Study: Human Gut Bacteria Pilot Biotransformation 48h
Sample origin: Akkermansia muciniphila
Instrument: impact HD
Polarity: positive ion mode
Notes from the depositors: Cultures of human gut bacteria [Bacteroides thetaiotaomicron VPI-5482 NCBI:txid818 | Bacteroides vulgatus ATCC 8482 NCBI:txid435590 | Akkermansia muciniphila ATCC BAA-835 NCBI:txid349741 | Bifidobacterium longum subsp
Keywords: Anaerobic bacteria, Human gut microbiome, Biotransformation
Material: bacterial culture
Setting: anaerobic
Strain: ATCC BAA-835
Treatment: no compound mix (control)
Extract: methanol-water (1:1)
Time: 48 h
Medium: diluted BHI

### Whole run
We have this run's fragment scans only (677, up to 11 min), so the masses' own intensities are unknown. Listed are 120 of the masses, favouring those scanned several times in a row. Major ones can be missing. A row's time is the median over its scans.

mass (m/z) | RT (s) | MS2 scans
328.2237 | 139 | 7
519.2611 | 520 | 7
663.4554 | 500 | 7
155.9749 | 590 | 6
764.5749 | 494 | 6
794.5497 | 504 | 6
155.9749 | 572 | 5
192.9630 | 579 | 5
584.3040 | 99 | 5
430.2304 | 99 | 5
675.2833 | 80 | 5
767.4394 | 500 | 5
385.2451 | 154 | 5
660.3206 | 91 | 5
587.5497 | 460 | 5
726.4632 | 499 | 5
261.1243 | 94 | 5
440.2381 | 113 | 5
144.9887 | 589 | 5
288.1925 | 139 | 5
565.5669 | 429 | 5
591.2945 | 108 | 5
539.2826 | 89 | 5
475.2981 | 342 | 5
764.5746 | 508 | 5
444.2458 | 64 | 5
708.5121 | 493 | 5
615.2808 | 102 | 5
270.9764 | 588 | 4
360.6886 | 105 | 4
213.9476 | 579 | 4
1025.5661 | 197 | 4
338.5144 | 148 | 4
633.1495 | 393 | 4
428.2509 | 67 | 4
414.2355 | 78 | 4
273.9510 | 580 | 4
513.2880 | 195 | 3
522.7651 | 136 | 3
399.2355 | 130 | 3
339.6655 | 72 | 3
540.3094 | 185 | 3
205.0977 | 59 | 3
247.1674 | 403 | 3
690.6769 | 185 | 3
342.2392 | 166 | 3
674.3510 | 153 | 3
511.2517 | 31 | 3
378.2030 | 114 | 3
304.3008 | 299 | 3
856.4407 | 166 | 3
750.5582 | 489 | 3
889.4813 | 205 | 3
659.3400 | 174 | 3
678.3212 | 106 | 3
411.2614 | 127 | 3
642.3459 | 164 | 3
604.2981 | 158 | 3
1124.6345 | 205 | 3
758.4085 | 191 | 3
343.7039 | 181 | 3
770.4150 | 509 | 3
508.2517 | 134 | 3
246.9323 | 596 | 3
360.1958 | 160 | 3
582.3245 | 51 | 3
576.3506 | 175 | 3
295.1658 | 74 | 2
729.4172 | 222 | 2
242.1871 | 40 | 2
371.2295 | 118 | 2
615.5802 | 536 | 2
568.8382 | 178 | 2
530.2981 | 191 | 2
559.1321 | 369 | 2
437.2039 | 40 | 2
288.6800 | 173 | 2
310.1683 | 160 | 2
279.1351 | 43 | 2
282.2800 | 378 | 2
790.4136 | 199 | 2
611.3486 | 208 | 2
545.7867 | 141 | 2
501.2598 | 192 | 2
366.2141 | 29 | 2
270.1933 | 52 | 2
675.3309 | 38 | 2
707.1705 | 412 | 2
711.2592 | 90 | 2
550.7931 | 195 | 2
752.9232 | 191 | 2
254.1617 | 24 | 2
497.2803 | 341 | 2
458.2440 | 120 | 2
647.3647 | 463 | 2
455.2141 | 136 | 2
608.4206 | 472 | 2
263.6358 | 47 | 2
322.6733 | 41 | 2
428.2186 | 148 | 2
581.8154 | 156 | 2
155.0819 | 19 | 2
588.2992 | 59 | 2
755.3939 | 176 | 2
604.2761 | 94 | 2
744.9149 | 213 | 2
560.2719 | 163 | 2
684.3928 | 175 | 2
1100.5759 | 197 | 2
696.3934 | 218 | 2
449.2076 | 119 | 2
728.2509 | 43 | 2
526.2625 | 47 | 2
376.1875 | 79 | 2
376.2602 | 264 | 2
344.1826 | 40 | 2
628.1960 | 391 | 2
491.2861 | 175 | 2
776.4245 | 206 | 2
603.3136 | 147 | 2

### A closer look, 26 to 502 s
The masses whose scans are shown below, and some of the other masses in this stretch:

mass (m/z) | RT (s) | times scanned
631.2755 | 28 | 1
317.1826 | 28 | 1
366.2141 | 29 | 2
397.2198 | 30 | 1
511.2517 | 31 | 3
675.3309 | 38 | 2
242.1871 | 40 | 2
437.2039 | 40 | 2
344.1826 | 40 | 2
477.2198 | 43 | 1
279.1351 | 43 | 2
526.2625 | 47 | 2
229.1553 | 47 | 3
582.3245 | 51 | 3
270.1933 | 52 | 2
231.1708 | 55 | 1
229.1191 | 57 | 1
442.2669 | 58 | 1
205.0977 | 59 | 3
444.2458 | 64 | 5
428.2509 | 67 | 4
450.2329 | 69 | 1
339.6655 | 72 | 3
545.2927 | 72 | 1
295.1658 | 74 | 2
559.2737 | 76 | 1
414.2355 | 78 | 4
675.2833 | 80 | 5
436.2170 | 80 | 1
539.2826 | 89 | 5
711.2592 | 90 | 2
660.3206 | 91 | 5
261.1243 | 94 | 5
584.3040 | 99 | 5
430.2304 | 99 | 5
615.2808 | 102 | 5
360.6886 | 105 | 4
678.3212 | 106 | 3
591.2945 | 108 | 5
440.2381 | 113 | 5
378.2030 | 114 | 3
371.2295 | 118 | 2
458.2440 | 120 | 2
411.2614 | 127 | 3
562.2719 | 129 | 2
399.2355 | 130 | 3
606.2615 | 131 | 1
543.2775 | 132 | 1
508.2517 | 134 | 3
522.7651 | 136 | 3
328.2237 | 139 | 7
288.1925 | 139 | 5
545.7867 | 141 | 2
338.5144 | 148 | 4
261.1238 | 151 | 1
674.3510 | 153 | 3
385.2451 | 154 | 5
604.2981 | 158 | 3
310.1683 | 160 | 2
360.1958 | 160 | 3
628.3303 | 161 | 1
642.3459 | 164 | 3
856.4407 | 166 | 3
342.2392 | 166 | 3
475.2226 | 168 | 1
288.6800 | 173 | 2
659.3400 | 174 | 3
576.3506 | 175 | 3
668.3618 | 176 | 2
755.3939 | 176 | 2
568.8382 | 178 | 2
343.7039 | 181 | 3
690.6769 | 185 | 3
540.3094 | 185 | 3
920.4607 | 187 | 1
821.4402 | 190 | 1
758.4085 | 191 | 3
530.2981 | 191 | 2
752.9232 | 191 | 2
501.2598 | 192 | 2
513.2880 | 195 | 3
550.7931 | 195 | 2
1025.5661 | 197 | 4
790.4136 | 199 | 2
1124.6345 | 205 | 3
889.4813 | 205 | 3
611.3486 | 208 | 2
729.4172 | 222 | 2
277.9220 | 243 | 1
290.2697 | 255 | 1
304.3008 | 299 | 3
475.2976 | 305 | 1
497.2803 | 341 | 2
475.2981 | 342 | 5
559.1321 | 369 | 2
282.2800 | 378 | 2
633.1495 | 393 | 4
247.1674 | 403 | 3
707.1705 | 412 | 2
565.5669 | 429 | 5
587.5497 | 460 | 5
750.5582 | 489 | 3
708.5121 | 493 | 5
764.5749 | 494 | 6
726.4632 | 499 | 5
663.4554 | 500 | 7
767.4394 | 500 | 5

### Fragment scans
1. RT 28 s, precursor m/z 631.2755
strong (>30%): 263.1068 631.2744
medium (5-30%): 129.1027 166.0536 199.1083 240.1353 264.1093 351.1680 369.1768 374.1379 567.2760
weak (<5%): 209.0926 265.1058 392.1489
Ion C26H43N6O10S+, likely [M+H]+ of C26H42N6O10S; structure open. Class: Polypeptides.
Peak formulas, by exact mass:
  129.1027 = C6H13N2O+
  166.0536 = C5H12NO3S+
  199.1083 = C9H15N2O3+
  209.0926 = C10H13N2O3+
  240.1353 = C11H18N3O3+
  567.2760 = C25H39N6O9+ loss of CH4OS
  631.2744 = precursor
Ranked candidates for C26H42N6O10S [M+H]+:
  CS(=O)CCC(NC(=O)C1CCCN1C(=O)C(CCC(=O)O)NC(=O)C(CCCCN)NC(=O)C1CCC(=O)N1)C(=O)O (in silico), p=0.23
  none of these, p=0.77

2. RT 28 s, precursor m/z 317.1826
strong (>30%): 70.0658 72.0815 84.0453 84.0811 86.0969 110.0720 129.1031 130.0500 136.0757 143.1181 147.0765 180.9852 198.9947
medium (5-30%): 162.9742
Ion C13H25N4O5+, likely [M+H]+ of C13H24N4O5; structure open.
Peak formulas, by exact mass:
  70.0658 = C4H8N+
  72.0815 = C4H10N+
  84.0453 = C4H6NO+
  84.0811 = C5H10N+
  86.0969 = C5H12N+
  110.0720 = C5H8N3+
  129.1031 = C6H13N2O+
  130.0500 = C5H8NO3+
  136.0757 = C8H10NO+
  143.1181 = C7H15N2O+
  147.0765 = C5H11N2O3+

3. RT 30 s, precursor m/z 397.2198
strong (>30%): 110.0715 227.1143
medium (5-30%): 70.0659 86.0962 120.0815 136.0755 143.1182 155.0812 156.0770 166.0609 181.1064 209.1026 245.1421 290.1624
Ion C17H29N6O5+, likely [M+H]+ of C17H28N6O5; structure open. Class: Polypeptides.
Peak formulas, by exact mass:
  70.0659 = C4H8N+
  86.0962 = C5H12N+
  110.0715 = C5H8N3+
  120.0815 = C8H10N+
  136.0755 = C8H10NO+
  143.1182 = C7H15N2O+
  155.0812 = C7H11N2O2+
  156.0770 = C6H10N3O2+
  166.0609 = C7H8N3O2+
  209.1026 = C9H13N4O2+
  227.1143 = C9H15N4O3+
  290.1624 = C14H20N5O2+
Ranked candidates for C17H28N6O5 [M+H]+:
  CC(C)CC(NC(=O)CN)C(=O)NC(Cc1cnc[nH]1)C(=O)NC(C)C(=O)O (in silico), p=0.12
  CCC(C)C(NC(=O)CN)C(=O)NC(Cc1cnc[nH]1)C(=O)NC(C)C(=O)O (in silico), p=0.10
  none of these, p=0.78

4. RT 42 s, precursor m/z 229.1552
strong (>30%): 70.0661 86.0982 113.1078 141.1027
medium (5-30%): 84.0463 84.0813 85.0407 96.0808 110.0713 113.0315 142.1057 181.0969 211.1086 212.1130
The ion is C11H21N2O3+. Class: Carboxylic acids and derivatives. Possibly formed in the source.
Peak formulas, by exact mass:
  70.0661 = C4H8N+
  84.0813 = C5H10N+
  85.0407 = C3H5N2O+
  96.0808 = C6H10N+
  113.1078 = C6H13N2+
  141.1027 = C7H13N2O+ loss of C4H8O2
  181.0969 = C9H13N2O2+

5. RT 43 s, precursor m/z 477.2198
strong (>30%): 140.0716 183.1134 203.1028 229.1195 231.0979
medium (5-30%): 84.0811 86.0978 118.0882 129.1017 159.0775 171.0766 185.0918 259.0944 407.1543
Ion C19H33N4O10+, likely [M+H]+ of C19H32N4O10; structure open.
Peak formulas, by exact mass:
  84.0811 = C5H10N+
  86.0978 = C5H12N+
  129.1017 = C6H13N2O+
  140.0716 = C7H10NO2+
  159.0775 = C6H11N2O3+
  171.0766 = C7H11N2O3+
  183.1134 = C9H15N2O2+
  185.0918 = C8H13N2O3+
  203.1028 = C8H15N2O4+
  229.1195 = C10H17N2O4+
  231.0979 = C9H15N2O5+
  259.0944 = C10H15N2O6+

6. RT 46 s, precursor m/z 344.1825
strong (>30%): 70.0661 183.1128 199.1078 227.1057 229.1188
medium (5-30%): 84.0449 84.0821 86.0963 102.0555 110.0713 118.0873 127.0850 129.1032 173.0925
Ion C15H26N3O6+, likely [M+H]+ of C15H25N3O6; structure open.
Peak formulas, by exact mass:
  70.0661 = C4H8N+
  84.0449 = C4H6NO+
  84.0821 = C5H10N+
  86.0963 = C5H12N+
  102.0555 = C4H8NO2+
  110.0713 = C5H8N3+
  118.0873 = C5H12NO2+
  129.1032 = C6H13N2O+
  173.0925 = C7H13N2O3+
  183.1128 = C9H15N2O2+
  199.1078 = C9H15N2O3+
  227.1057 = C13H13N3O+•
  229.1188 = C10H17N2O4+
Ranked candidates for C15H25N3O6 [M+H]+:
  Pro-Glu-Val, CC(C)C(NC(=O)C(CCC(=O)O)NC(=O)C1CCCN1)C(=O)O, p=0.20
  none of these, p=0.80

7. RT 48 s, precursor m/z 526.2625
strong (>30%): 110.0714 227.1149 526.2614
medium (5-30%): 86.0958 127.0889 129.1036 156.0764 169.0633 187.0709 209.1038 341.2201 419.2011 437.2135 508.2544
Ion C22H36N7O8+, likely [M+H]+ of C22H35N7O8; structure open. Class: Polypeptides.
Peak formulas, by exact mass:
  86.0958 = C5H12N+
  110.0714 = C5H8N3+
  129.1036 = C6H13N2O+
  156.0764 = C6H10N3O2+
  187.0709 = C7H11N2O4+
  437.2135 = C19H29N6O6+ loss of C3H7NO2
  508.2544 = C22H34N7O7+ loss of H2O
  526.2614 = precursor
Ranked candidates for C22H35N7O8 [M+H]+:
  CCC(C)C(NC(=O)CNC(=O)C(N)CCC(=O)O)C(=O)NC(Cc1cnc[nH]1)C(=O)NC(C)C(=O)O (in silico), p=0.14
  CC(C)CC(NC(=O)CNC(=O)C(N)CCC(=O)O)C(=O)NC(Cc1cnc[nH]1)C(=O)NC(C)C(=O)O, p=0.08
  none of these, p=0.78

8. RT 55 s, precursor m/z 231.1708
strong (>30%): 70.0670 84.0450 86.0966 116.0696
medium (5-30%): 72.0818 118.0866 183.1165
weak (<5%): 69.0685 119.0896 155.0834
Ion C11H23N2O3+, likely [M+H]+ of C11H22N2O3; structure open. Class: Carboxylic acids and derivatives.
Peak formulas, by exact mass:
  72.0818 = C4H10N+
  84.0450 = C4H6NO+
  86.0966 = C5H12N+
  118.0866 = C5H12NO2+

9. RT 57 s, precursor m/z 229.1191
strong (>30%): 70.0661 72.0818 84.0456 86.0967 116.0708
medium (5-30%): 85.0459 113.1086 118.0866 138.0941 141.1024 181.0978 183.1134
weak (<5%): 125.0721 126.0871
The ion is C10H17N2O4+. Class: Carboxylic acids and derivatives.
Peak formulas, by exact mass:
  70.0661 = C4H8N+
  72.0818 = C4H10N+
  84.0456 = C4H6NO+
  86.0967 = C5H12N+
  113.1086 = C6H13N2+
  116.0708 = C5H10NO2+
  118.0866 = C5H12NO2+
  141.1024 = C7H13N2O+ loss of C3H4O3
  181.0978 = C9H13N2O2+ loss of CH4O2
  183.1134 = C9H15N2O2+ loss of CH2O2
Ranked candidates for C10H16N2O4 [M+H]+:
  Pyroglutamylvaline, CC(C)C(NC(=O)C1CCC(=O)N1)C(=O)O, p=0.29
  3-(3,6-dioxo-5-propan-2-ylpiperazin-2-yl)propanoic acid, CC(C)C1NC(=O)C(CCC(=O)O)NC1=O, p=0.07
  none of these, p=0.64

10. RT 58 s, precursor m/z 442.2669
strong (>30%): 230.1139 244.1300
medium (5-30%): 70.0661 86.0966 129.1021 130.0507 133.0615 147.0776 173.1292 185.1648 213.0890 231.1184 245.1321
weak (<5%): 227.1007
Ion C20H36N5O6+, likely [M+H]+ of C20H35N5O6; structure open.
Peak formulas, by exact mass:
  70.0661 = C4H8N+
  86.0966 = C5H12N+
  129.1021 = C6H13N2O+
  130.0507 = C5H8NO3+
  133.0615 = C4H9N2O3+
  147.0776 = C5H11N2O3+
  173.1292 = C8H17N2O2+
  185.1648 = C10H21N2O+
  213.0890 = C9H13N2O4+
  230.1139 = C9H16N3O4+
  244.1300 = C10H18N3O4+
Ranked candidates for C20H35N5O6 [M+H]+:
  CCC(C)C(N)C(=O)NC(C(=O)N1CCCC1C(=O)NC(CC(N)=O)C(=O)O)C(C)C (in silico), p=0.08
  CC(C)CC(N)C(=O)NC(C(=O)N1CCCC1C(=O)NC(CC(N)=O)C(=O)O)C(C)C (in silico), p=0.04
  none of these, p=0.88

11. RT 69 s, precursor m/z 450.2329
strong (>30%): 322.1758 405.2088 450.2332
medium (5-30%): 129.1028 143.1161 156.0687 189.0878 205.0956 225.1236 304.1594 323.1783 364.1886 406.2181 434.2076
Ion C19H33N5NaO6+, likely [M+Na]+ of C19H33N5O6; structure open. Class: Polypeptides. This ion alone may not settle the call.
Peak formulas, by exact mass:
  129.1028 = C6H13N2O+
  156.0687 = C10H8N2+•
  205.0956 = C9H14N2NaO2+
  225.1236 = C11H17N2O3+
  304.1594 = C9H23N5NaO5+
  364.1886 = C18H26N3O5+
  405.2088 = C18H30N4NaO5+ loss of CH3NO
  406.2181 = C18H31N4NaO5+•
  450.2332 = precursor

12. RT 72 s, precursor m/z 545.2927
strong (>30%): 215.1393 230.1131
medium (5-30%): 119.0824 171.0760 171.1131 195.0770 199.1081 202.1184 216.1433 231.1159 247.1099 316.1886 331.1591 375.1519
Ion C23H41N6O9+, likely [M+H]+ of C23H40N6O9; structure open. Class: Carboxylic acids and derivatives.
Peak formulas, by exact mass:
  119.0824 = C4H11N2O2+
  171.0760 = C7H11N2O3+
  171.1131 = C8H15N2O2+
  195.0770 = C9H11N2O3+
  199.1081 = C9H15N2O3+
  202.1184 = C8H16N3O3+
  215.1393 = C10H19N2O3+
  247.1099 = C13H15N2O3+
  316.1886 = C14H26N3O5+
  331.1591 = C8H23N6O8+
  375.1519 = C14H23N4O8+
Ranked candidates for C23H40N6O9 [M+H]+:
  CC(C)C(NC(=O)C1CCCN1C(=O)C(NC(=O)C(CCC(N)=O)NC(=O)C(N)C(C)O)C(C)O)C(=O)O (in silico), p=0.22
  none of these, p=0.78

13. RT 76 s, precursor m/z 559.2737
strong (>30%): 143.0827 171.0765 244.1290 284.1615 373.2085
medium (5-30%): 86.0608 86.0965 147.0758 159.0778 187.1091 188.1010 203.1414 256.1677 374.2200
Ion C23H39N6O10+, likely [M+H]+ of C23H38N6O10; structure open.
Peak formulas, by exact mass:
  86.0608 = C4H8NO+
  86.0965 = C5H12N+
  143.0827 = C6H11N2O2+
  159.0778 = C6H11N2O3+
  171.0765 = C7H11N2O3+
  187.1091 = C8H15N2O3+
  203.1414 = C12H17N3+•
  244.1290 = C10H18N3O4+
  284.1615 = C13H22N3O4+

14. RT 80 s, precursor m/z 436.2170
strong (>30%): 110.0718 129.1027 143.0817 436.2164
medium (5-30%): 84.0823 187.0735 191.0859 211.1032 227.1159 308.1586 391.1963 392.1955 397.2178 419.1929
Tentative composition C18H31N5NaO6+. This ion alone may not settle the call.
Peak formulas, by exact mass:
  110.0718 = C5H8N3+
  129.1027 = C6H13N2O+
  143.0817 = C6H11N2O2+
  187.0735 = C10H12NaO2+
  191.0859 = C15H11+
  211.1032 = C5H15N4O5+
  391.1963 = C17H28N4NaO5+ loss of CH3NO
  419.1929 = C18H28N4NaO6+ loss of NH3
  436.2164 = precursor

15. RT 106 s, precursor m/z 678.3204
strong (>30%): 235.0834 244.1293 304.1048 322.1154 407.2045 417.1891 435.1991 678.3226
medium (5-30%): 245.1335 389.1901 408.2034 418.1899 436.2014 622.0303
Tentative composition C29H44N9O10+.

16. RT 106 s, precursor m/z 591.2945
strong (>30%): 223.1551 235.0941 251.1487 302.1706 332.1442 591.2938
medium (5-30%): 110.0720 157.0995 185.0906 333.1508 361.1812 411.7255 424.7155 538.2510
No confident formula. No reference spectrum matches.

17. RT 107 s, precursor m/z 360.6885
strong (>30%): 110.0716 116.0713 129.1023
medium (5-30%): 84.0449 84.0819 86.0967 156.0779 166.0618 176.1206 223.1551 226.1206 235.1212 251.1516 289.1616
By mass alone: 116.0713 C5H10NO2+, 86.0967 C5H12N+, 84.0819 C5H10N+, 84.0449 C4H6NO+. Commonly read as 84.0819 (lysine or pipecolate immonium), though other structures fit. No confident formula. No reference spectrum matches.

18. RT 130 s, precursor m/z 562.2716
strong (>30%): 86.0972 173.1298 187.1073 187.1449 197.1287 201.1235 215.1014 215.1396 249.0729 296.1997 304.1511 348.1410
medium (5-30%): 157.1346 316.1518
Ion C23H40N5O11+, likely [M+H]+ of C23H39N5O11; structure open. Class: Carboxylic acids and derivatives.
Peak formulas, by exact mass:
  86.0972 = C5H12N+
  157.1346 = C8H17N2O+
  173.1298 = C8H17N2O2+
  187.1073 = C8H15N2O3+
  187.1449 = C9H19N2O2+
  197.1287 = C10H17N2O2+
  201.1235 = C9H17N2O3+
  215.1014 = C7H13N5O3+•
  215.1396 = C10H19N2O3+
  249.0729 = C8H13N2O7+
  304.1511 = C12H22N3O6+
  316.1518 = C13H22N3O6+
  348.1410 = C13H22N3O8+

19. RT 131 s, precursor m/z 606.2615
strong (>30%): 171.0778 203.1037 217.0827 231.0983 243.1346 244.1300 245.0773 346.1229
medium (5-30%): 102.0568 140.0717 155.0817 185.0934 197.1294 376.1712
Ion C24H40N5O13+, likely [M+H]+ of C24H39N5O13; structure open.
Peak formulas, by exact mass:
  140.0717 = C7H10NO2+
  155.0817 = C7H11N2O2+
  171.0778 = C7H11N2O3+
  185.0934 = C8H13N2O3+
  197.1294 = C10H17N2O2+
  203.1037 = C8H15N2O4+
  217.0827 = C8H13N2O5+
  231.0983 = C9H15N2O5+
  243.1346 = C11H19N2O4+
  244.1300 = C10H18N3O4+
  245.0773 = C9H13N2O6+
Ranked candidates for C24H39N5O13 [M+H]+:
  CCC(C)C(NC(=O)C(CCC(=O)O)NC(=O)C(CC(=O)O)NC(=O)C(CCC(=O)O)NC(=O)C(N)C(C)O)C(=O)O (in silico), p=0.06
  CC(C)CC(NC(=O)C(CCC(=O)O)NC(=O)C(CC(=O)O)NC(=O)C(CCC(=O)O)NC(=O)C(N)C(C)O)C(=O)O (in silico), p=0.04
  none of these, p=0.90

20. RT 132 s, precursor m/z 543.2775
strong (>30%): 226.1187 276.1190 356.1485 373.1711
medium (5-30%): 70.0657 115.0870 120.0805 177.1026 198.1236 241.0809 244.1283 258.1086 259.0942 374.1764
Ion C23H39N6O9+, likely [M+H]+ of C23H38N6O9; structure open.
Peak formulas, by exact mass:
  70.0657 = C4H8N+
  115.0870 = C5H11N2O+
  120.0805 = C8H10N+
  177.1026 = C10H13N2O+
  198.1236 = C9H16N3O2+
  226.1187 = C10H16N3O3+
  258.1086 = C10H16N3O5+
  276.1190 = C10H18N3O6+

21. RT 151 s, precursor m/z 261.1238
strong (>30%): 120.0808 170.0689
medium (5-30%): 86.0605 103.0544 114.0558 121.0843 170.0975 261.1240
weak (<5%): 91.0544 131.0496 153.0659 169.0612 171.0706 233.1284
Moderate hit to cyclo(Phe-4-Hyp), c1ccccc1CC1NC(=O)C2CC(O)CN2C1=O; C14H16N2O3 as [M+H]+. The formula is firmer than the structure. (Organic acids and derivatives > Carboxylic acids and derivatives).
Peak formulas, by exact mass:
  103.0544 = C8H7+
  114.0558 = C5H8NO2+
  120.0808 = C8H10N+
  131.0496 = C9H7O+
  170.0689 = C7H10N2O3+•
  233.1284 = C13H17N2O2+ loss of CO
  261.1240 = precursor

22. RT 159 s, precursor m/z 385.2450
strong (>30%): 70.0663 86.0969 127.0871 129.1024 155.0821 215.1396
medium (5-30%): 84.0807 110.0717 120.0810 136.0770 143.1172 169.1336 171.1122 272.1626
Ion C18H33N4O5+, likely [M+H]+ of C18H32N4O5; structure open. Class: Polypeptides.
Peak formulas, by exact mass:
  70.0663 = C4H8N+
  84.0807 = C5H10N+
  86.0969 = C5H12N+
  110.0717 = C5H8N3+
  120.0810 = C8H10N+
  127.0871 = C6H11N2O+
  129.1024 = C6H13N2O+
  136.0770 = C8H10NO+
  143.1172 = C7H15N2O+
  155.0821 = C7H11N2O2+
  169.1336 = C9H17N2O+
  171.1122 = C8H15N2O2+
  215.1396 = C10H19N2O3+

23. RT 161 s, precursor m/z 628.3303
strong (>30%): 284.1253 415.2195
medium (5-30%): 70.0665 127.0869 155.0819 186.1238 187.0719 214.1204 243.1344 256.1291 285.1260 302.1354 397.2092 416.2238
Ion C27H46N7O10+, likely [M+H]+ of C27H45N7O10; structure open.
Peak formulas, by exact mass:
  70.0665 = C4H8N+
  127.0869 = C6H11N2O+
  155.0819 = C7H11N2O2+
  186.1238 = C8H16N3O2+
  256.1291 = C11H18N3O4+
  415.2195 = C18H31N4O7+
Ranked candidates for C27H45N7O10 [M+H]+:
  CCC(C)C(NC(=O)C(CCC(=O)O)NC(=O)CNC(=O)C1CCCN1C(=O)C(NC(=O)C(N)CC(N)=O)C(C)C)C(=O)O (in silico), p=0.08
  CC(C)CC(NC(=O)C(CCC(=O)O)NC(=O)CNC(=O)C1CCCN1C(=O)C(NC(=O)C(N)CC(N)=O)C(C)C)C(=O)O (in silico), p=0.03
  none of these, p=0.89

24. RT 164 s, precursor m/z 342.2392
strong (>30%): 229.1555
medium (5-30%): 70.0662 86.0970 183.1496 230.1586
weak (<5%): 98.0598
Putatively diprotin A (C17H31N3O4, [M+H]+): CCC(C)C(N)C(=O)N1CCCC1C(=O)NC(C(=O)O)C(C)CC Isomers are not excluded. Class: Organic acids and derivatives > Carboxylic acids and derivatives.
Peak formulas, by exact mass:
  70.0662 = C4H8N+
  86.0970 = C5H12N+
  98.0598 = C5H8NO+
  183.1496 = C10H19N2O+
  229.1555 = C11H21N2O3+

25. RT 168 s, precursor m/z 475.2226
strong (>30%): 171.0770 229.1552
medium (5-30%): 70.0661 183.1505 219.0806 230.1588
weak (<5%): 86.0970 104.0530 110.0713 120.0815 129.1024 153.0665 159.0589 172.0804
The ion is C20H35N4O7S+.
Peak formulas, by exact mass:
  70.0661 = C4H8N+
  104.0530 = C4H10NS+
  153.0665 = C7H9N2O2+
  171.0770 = C7H11N2O3+
  183.1505 = C10H19N2O+
  229.1552 = C11H21N2O3+

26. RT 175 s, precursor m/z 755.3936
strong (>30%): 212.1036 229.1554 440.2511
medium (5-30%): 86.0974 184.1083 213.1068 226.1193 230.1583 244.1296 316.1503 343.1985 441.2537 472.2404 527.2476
Ion C33H55N8O12+, likely [M+H]+ of C33H54N8O12; structure open.
Peak formulas, by exact mass:
  86.0974 = C5H12N+
  184.1083 = C8H14N3O2+
  212.1036 = C9H14N3O3+
  226.1193 = C10H16N3O3+
  229.1554 = C11H21N2O3+

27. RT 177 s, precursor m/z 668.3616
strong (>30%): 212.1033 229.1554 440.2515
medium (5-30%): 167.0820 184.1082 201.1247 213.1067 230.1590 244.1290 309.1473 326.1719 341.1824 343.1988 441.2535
Ion C30H50N7O10+, likely [M+H]+ of C30H49N7O10; structure open. Class: Peptidomimetics.
Peak formulas, by exact mass:
  167.0820 = C8H11N2O2+
  184.1082 = C8H14N3O2+
  201.1247 = C9H17N2O3+
  212.1033 = C9H14N3O3+
  229.1554 = C11H21N2O3+
  244.1290 = C10H18N3O4+

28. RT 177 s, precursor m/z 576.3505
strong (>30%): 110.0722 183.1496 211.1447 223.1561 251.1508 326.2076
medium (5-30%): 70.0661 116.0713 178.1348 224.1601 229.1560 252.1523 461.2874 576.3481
Ion C28H46N7O6+, likely [M+H]+ of C28H45N7O6; structure open. Class: Polypeptides.
Peak formulas, by exact mass:
  70.0661 = C4H8N+
  110.0722 = C5H8N3+
  116.0713 = C5H10NO2+
  178.1348 = C10H16N3+
  183.1496 = C10H19N2O+
  211.1447 = C11H19N2O2+
  229.1560 = C11H21N2O3+
  461.2874 = C23H37N6O4+
  576.3481 = precursor

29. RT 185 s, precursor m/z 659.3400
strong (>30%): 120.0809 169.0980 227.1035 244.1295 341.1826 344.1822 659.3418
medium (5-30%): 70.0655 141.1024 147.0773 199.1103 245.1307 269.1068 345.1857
Ion C32H47N6O9+, likely [M+H]+ of C32H46N6O9; structure open.
Peak formulas, by exact mass:
  70.0655 = C4H8N+
  120.0809 = C8H10N+
  141.1024 = C7H13N2O+
  147.0773 = C5H11N2O3+
  169.0980 = C8H13N2O2+
  199.1103 = C12H13N3+•
  244.1295 = C10H18N3O4+
  269.1068 = C19H13N2+
  344.1822 = C15H26N3O6+
  659.3418 = precursor
Ranked candidates for C32H46N6O9 [M+H]+:
  CC(N)C(=O)N1CCCC1C(=O)NC(Cc1ccccc1)C(=O)N1CCCC1C(=O)NC(CCC(=O)O)C(=O)NC(C(=O)O)C(C)C (in silico), p=0.13
  none of these, p=0.87

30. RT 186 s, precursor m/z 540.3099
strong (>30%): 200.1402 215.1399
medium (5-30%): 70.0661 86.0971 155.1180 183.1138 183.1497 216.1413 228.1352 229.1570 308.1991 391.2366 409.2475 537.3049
By mass alone: 86.0971 C5H12N+, 70.0661 C4H8N+. No confident formula. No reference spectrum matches.

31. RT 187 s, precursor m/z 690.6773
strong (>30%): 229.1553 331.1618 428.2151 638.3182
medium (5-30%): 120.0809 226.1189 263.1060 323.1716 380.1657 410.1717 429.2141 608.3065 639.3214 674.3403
By mass alone: 120.0809 C8H10N+. Commonly read as 120.0809 (phenylalanine immonium), though other structures fit. No confident formula. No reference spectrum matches.

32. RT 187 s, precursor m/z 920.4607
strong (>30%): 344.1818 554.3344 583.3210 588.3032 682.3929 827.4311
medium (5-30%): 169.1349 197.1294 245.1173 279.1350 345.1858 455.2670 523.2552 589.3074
By mass alone: 169.1349 C9H17N2O+. No confident formula. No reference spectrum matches.

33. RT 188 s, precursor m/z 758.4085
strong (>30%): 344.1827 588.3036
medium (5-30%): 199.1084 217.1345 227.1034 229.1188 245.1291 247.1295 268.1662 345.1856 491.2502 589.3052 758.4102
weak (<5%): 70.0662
Ion C37H56N7O10+, likely [M+H]+ of C37H55N7O10; structure open. Class: Carboxylic acids and derivatives.
Peak formulas, by exact mass:
  70.0662 = C4H8N+
  199.1084 = C9H15N2O3+
  217.1345 = C13H17N2O+
  245.1291 = C14H17N2O2+
  268.1662 = C13H22N3O3+
  758.4102 = precursor
Ranked candidates for C37H55N7O10 [M+H]+:
  CC(NC(=O)C(N)C(C)C)C(=O)N1CCCC1C(=O)NC(Cc1ccccc1)C(=O)N1CCCC1C(=O)NC(CCC(=O)O)C(=O)NC(C(=O)O)C(C)C (in silico), p=0.22
  none of these, p=0.78

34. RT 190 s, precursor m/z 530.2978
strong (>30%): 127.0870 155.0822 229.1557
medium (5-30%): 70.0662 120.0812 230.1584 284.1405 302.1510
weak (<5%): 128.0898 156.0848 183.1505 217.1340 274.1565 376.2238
Ion C27H40N5O6+, likely [M+H]+ of C27H39N5O6; structure open. Class: Polypeptides.
Peak formulas, by exact mass:
  70.0662 = C4H8N+
  120.0812 = C8H10N+
  127.0870 = C6H11N2O+
  155.0822 = C7H11N2O2+
  229.1557 = C11H21N2O3+
  284.1405 = C16H18N3O2+
  302.1510 = C16H20N3O3+
Ranked candidates for C27H39N5O6 [M+H]+:
  CCC(C)C(NC(=O)C1CCCN1C(=O)C(Cc1ccccc1)NC(=O)C1CCCN1C(=O)CN)C(=O)O, p=0.49
  CC(C)CC(NC(=O)C1CCCN1C(=O)C(Cc1ccccc1)NC(=O)C1CCCN1C(=O)CN)C(=O)O, p=0.21
  none of these, p=0.30

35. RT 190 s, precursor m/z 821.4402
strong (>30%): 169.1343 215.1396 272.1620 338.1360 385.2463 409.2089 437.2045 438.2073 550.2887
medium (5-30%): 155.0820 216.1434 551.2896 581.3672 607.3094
Ion C38H61N8O12+, likely [M+H]+ of C38H60N8O12; structure open. Class: Polypeptides.
Peak formulas, by exact mass:
  155.0820 = C7H11N2O2+
  169.1343 = C9H17N2O+
  215.1396 = C10H19N2O3+
Ranked candidates for C38H60N8O12 [M+H]+:
  CC(C)CC(NC(=O)C(NC(=O)C1CCCN1C(=O)C(CCC(=O)O)NC(=O)C1CCC(=O)N1)C(C)C)C(=O)NCC(=O)N1CCCC1C(=O)NC(C(=O)O)C(C)C (in silico), p=0.20
  none of these, p=0.80

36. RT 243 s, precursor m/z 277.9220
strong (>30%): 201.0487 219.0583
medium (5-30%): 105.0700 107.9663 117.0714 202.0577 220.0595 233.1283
No confident formula. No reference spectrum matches.

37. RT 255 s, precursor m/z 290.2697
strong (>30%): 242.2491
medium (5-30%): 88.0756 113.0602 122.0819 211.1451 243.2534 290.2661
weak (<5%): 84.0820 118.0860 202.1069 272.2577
Ion C16H36NO3+, likely [M+H]+ of C16H35NO3; structure open. Class: Organonitrogen compounds.
Peak formulas, by exact mass:
  84.0820 = C5H10N+
  88.0756 = C4H10NO+
  113.0602 = C6H9O2+
  118.0860 = C5H12NO2+
  122.0819 = C4H12NO3+
  242.2491 = C15H32NO+ loss of CH4O2
  272.2577 = C16H34NO2+ loss of H2O
Ranked candidates for C16H35NO3 [M+H]+:
  N,N-bis(2-hydroxyethyl)dodecan-1-amine oxide, CCCCCCCCCCCC[N+]([O-])(CCO)CCO, p=0.46
  none of these, p=0.54

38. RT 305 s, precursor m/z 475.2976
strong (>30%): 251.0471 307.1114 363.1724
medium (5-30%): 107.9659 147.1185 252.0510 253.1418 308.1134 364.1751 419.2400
Ion C28H44O4P+, likely [M+H]+ of C28H43O4P; structure open. Class: Organic phosphoric acids and derivatives.
Peak formulas, by exact mass:
  147.1185 = C11H15+
  251.0471 = C12H12O4P+
  307.1114 = C16H20O4P+
  363.1724 = C20H28O4P+

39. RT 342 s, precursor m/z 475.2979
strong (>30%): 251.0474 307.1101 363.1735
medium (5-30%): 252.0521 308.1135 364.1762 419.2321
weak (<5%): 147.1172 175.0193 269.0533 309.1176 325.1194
Ion C28H44O4P+, likely [M+H]+ of C28H43O4P; structure open. Class: Organic phosphoric acids and derivatives.
Peak formulas, by exact mass:
  147.1172 = C11H15+
  251.0474 = C12H12O4P+
  307.1101 = C16H20O4P+
  363.1735 = C20H28O4P+

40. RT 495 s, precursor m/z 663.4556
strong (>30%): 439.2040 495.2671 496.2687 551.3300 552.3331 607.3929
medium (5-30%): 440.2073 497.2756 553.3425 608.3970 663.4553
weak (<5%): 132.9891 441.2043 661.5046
[M+H]+ of Tris(2,4-di-tert-butylphenyl)phosphate (C42H63O4P); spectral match. CC(C)(C)c1ccc(OP(=O)(Oc2ccc(C(C)(C)C)cc2C(C)(C)C)Oc2ccc(C(C)(C)C)cc2C(C)(C)C)c(C(C)(C)C)c1. Class: Organic acids and derivatives > Organic phosphoric acids and derivatives.
Peak formulas, by exact mass:
  439.2040 = C26H32O4P+
  495.2671 = C30H40O4P+
  551.3300 = C34H48O4P+
  607.3929 = C38H56O4P+ loss of C4H8
  608.3970 = C38H57O4P+•
  663.4553 = precursor

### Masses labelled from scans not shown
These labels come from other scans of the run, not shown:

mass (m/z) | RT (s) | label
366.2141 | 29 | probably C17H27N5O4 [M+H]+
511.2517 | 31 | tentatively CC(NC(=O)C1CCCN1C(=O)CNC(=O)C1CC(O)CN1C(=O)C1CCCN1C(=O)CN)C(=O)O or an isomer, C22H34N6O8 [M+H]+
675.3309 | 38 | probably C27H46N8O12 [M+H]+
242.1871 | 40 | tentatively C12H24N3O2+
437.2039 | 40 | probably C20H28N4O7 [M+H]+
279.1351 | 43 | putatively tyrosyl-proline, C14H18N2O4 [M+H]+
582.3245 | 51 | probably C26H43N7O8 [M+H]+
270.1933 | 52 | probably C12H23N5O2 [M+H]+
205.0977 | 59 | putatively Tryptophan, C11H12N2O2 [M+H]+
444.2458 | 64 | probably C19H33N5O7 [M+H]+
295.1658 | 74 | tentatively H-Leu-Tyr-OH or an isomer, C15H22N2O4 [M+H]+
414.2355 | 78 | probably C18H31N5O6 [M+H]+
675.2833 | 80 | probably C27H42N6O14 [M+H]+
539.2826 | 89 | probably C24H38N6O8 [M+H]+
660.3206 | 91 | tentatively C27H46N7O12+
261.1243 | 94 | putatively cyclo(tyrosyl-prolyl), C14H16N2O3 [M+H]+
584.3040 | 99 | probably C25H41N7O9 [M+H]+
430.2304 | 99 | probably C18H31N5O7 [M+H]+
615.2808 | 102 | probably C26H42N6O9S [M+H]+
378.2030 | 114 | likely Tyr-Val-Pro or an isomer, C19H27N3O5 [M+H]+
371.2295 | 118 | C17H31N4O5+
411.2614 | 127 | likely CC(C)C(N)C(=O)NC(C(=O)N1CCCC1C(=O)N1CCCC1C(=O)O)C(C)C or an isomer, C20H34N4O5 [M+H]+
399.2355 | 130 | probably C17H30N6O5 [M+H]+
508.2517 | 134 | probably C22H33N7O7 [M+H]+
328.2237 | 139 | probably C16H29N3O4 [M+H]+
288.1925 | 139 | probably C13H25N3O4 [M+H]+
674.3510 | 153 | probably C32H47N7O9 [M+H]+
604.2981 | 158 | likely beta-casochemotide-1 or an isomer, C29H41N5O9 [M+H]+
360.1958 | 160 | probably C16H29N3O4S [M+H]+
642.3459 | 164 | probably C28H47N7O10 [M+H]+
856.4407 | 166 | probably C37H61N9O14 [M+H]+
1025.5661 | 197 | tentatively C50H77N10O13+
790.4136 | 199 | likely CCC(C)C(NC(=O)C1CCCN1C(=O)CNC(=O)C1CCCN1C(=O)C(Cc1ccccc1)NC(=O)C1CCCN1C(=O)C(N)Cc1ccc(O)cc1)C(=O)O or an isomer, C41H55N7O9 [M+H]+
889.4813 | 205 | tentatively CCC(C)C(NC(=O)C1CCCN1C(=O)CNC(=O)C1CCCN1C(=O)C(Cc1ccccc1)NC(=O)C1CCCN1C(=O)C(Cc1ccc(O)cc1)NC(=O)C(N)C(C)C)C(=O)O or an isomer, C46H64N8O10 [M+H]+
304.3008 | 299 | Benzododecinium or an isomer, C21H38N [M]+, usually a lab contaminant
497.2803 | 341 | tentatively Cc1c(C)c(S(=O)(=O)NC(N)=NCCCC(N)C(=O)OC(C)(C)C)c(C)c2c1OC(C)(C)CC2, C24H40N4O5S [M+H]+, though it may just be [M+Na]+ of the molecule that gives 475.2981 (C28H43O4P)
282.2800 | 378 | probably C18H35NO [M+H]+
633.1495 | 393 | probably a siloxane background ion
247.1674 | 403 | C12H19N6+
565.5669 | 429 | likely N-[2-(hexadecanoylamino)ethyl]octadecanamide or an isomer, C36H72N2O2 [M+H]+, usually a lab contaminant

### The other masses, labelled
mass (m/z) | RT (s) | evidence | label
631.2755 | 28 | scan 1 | probably C26H42N6O10S [M+H]+
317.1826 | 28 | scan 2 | probably C13H24N4O5 [M+H]+
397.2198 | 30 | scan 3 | probably C17H28N6O5 [M+H]+
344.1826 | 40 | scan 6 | probably C15H25N3O6 [M+H]+
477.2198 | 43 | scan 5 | probably C19H32N4O10 [M+H]+
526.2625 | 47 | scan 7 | probably C22H35N7O8 [M+H]+
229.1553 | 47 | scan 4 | C11H21N2O3+
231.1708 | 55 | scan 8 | probably C11H22N2O3 [M+H]+
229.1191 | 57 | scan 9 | C10H17N2O4+
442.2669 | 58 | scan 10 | probably C20H35N5O6 [M+H]+
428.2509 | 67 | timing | probably [M+H]+ of the molecule that gives 450.2329 (C19H33N5O6)
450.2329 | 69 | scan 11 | probably C19H33N5O6 [M+Na]+
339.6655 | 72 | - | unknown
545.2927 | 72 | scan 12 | probably C23H40N6O9 [M+H]+
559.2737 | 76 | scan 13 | probably C23H38N6O10 [M+H]+
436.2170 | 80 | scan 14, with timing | probably [M+Na]+ of the molecule that gives 414.2355 (C18H31N5O6)
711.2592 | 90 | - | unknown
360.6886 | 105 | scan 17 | unknown
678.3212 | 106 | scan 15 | tentatively C29H44N9O10+
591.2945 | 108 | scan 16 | unknown
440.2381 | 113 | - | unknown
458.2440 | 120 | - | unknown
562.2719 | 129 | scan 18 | probably C23H39N5O11 [M+H]+
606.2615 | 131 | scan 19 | probably C24H39N5O13 [M+H]+
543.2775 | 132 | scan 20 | probably C23H38N6O9 [M+H]+
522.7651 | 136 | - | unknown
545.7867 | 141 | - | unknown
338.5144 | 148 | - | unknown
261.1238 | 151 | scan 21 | tentatively cyclo(Phe-4-Hyp) or an isomer, C14H16N2O3 [M+H]+
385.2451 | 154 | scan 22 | probably C18H32N4O5 [M+H]+
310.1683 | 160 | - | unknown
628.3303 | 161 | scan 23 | probably C27H45N7O10 [M+H]+
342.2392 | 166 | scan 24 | putatively diprotin A or an isomer, C17H31N3O4 [M+H]+
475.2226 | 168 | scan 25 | C20H35N4O7S+
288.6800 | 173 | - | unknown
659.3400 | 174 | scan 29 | probably C32H46N6O9 [M+H]+
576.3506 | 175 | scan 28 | probably C28H45N7O6 [M+H]+
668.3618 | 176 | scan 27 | probably C30H49N7O10 [M+H]+
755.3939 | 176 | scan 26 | probably C33H54N8O12 [M+H]+
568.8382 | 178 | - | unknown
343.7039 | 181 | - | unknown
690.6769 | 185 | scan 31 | unknown
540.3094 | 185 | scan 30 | unknown
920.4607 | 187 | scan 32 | unknown
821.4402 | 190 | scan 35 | probably C38H60N8O12 [M+H]+
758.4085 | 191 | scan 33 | probably C37H55N7O10 [M+H]+
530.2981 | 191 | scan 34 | probably C27H39N5O6 [M+H]+
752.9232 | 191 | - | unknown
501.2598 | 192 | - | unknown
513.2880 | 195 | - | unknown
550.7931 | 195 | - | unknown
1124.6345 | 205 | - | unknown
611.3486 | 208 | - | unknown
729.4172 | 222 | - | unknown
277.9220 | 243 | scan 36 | unknown
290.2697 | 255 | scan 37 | probably C16H35NO3 [M+H]+
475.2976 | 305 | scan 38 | probably C28H43O4P [M+H]+
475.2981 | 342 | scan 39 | probably C28H43O4P [M+H]+
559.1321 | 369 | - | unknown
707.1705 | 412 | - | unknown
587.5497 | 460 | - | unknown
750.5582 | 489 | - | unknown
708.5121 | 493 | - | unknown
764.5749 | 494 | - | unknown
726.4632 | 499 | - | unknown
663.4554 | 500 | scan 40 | putatively Tris(2,4-di-tert-butylphenyl)phosphate, C42H63O4P [M+H]+, usually a lab contaminant
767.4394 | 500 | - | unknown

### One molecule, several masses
- At 69 s, 2 masses probably come from one molecule, C19H33N5O6: 450.2329 [M+Na]+ and 428.2509 [M+H]+.
- At 78 s, 2 masses probably come from one molecule, C18H31N5O6: 414.2355 [M+H]+ and 436.2170 [M+Na]+.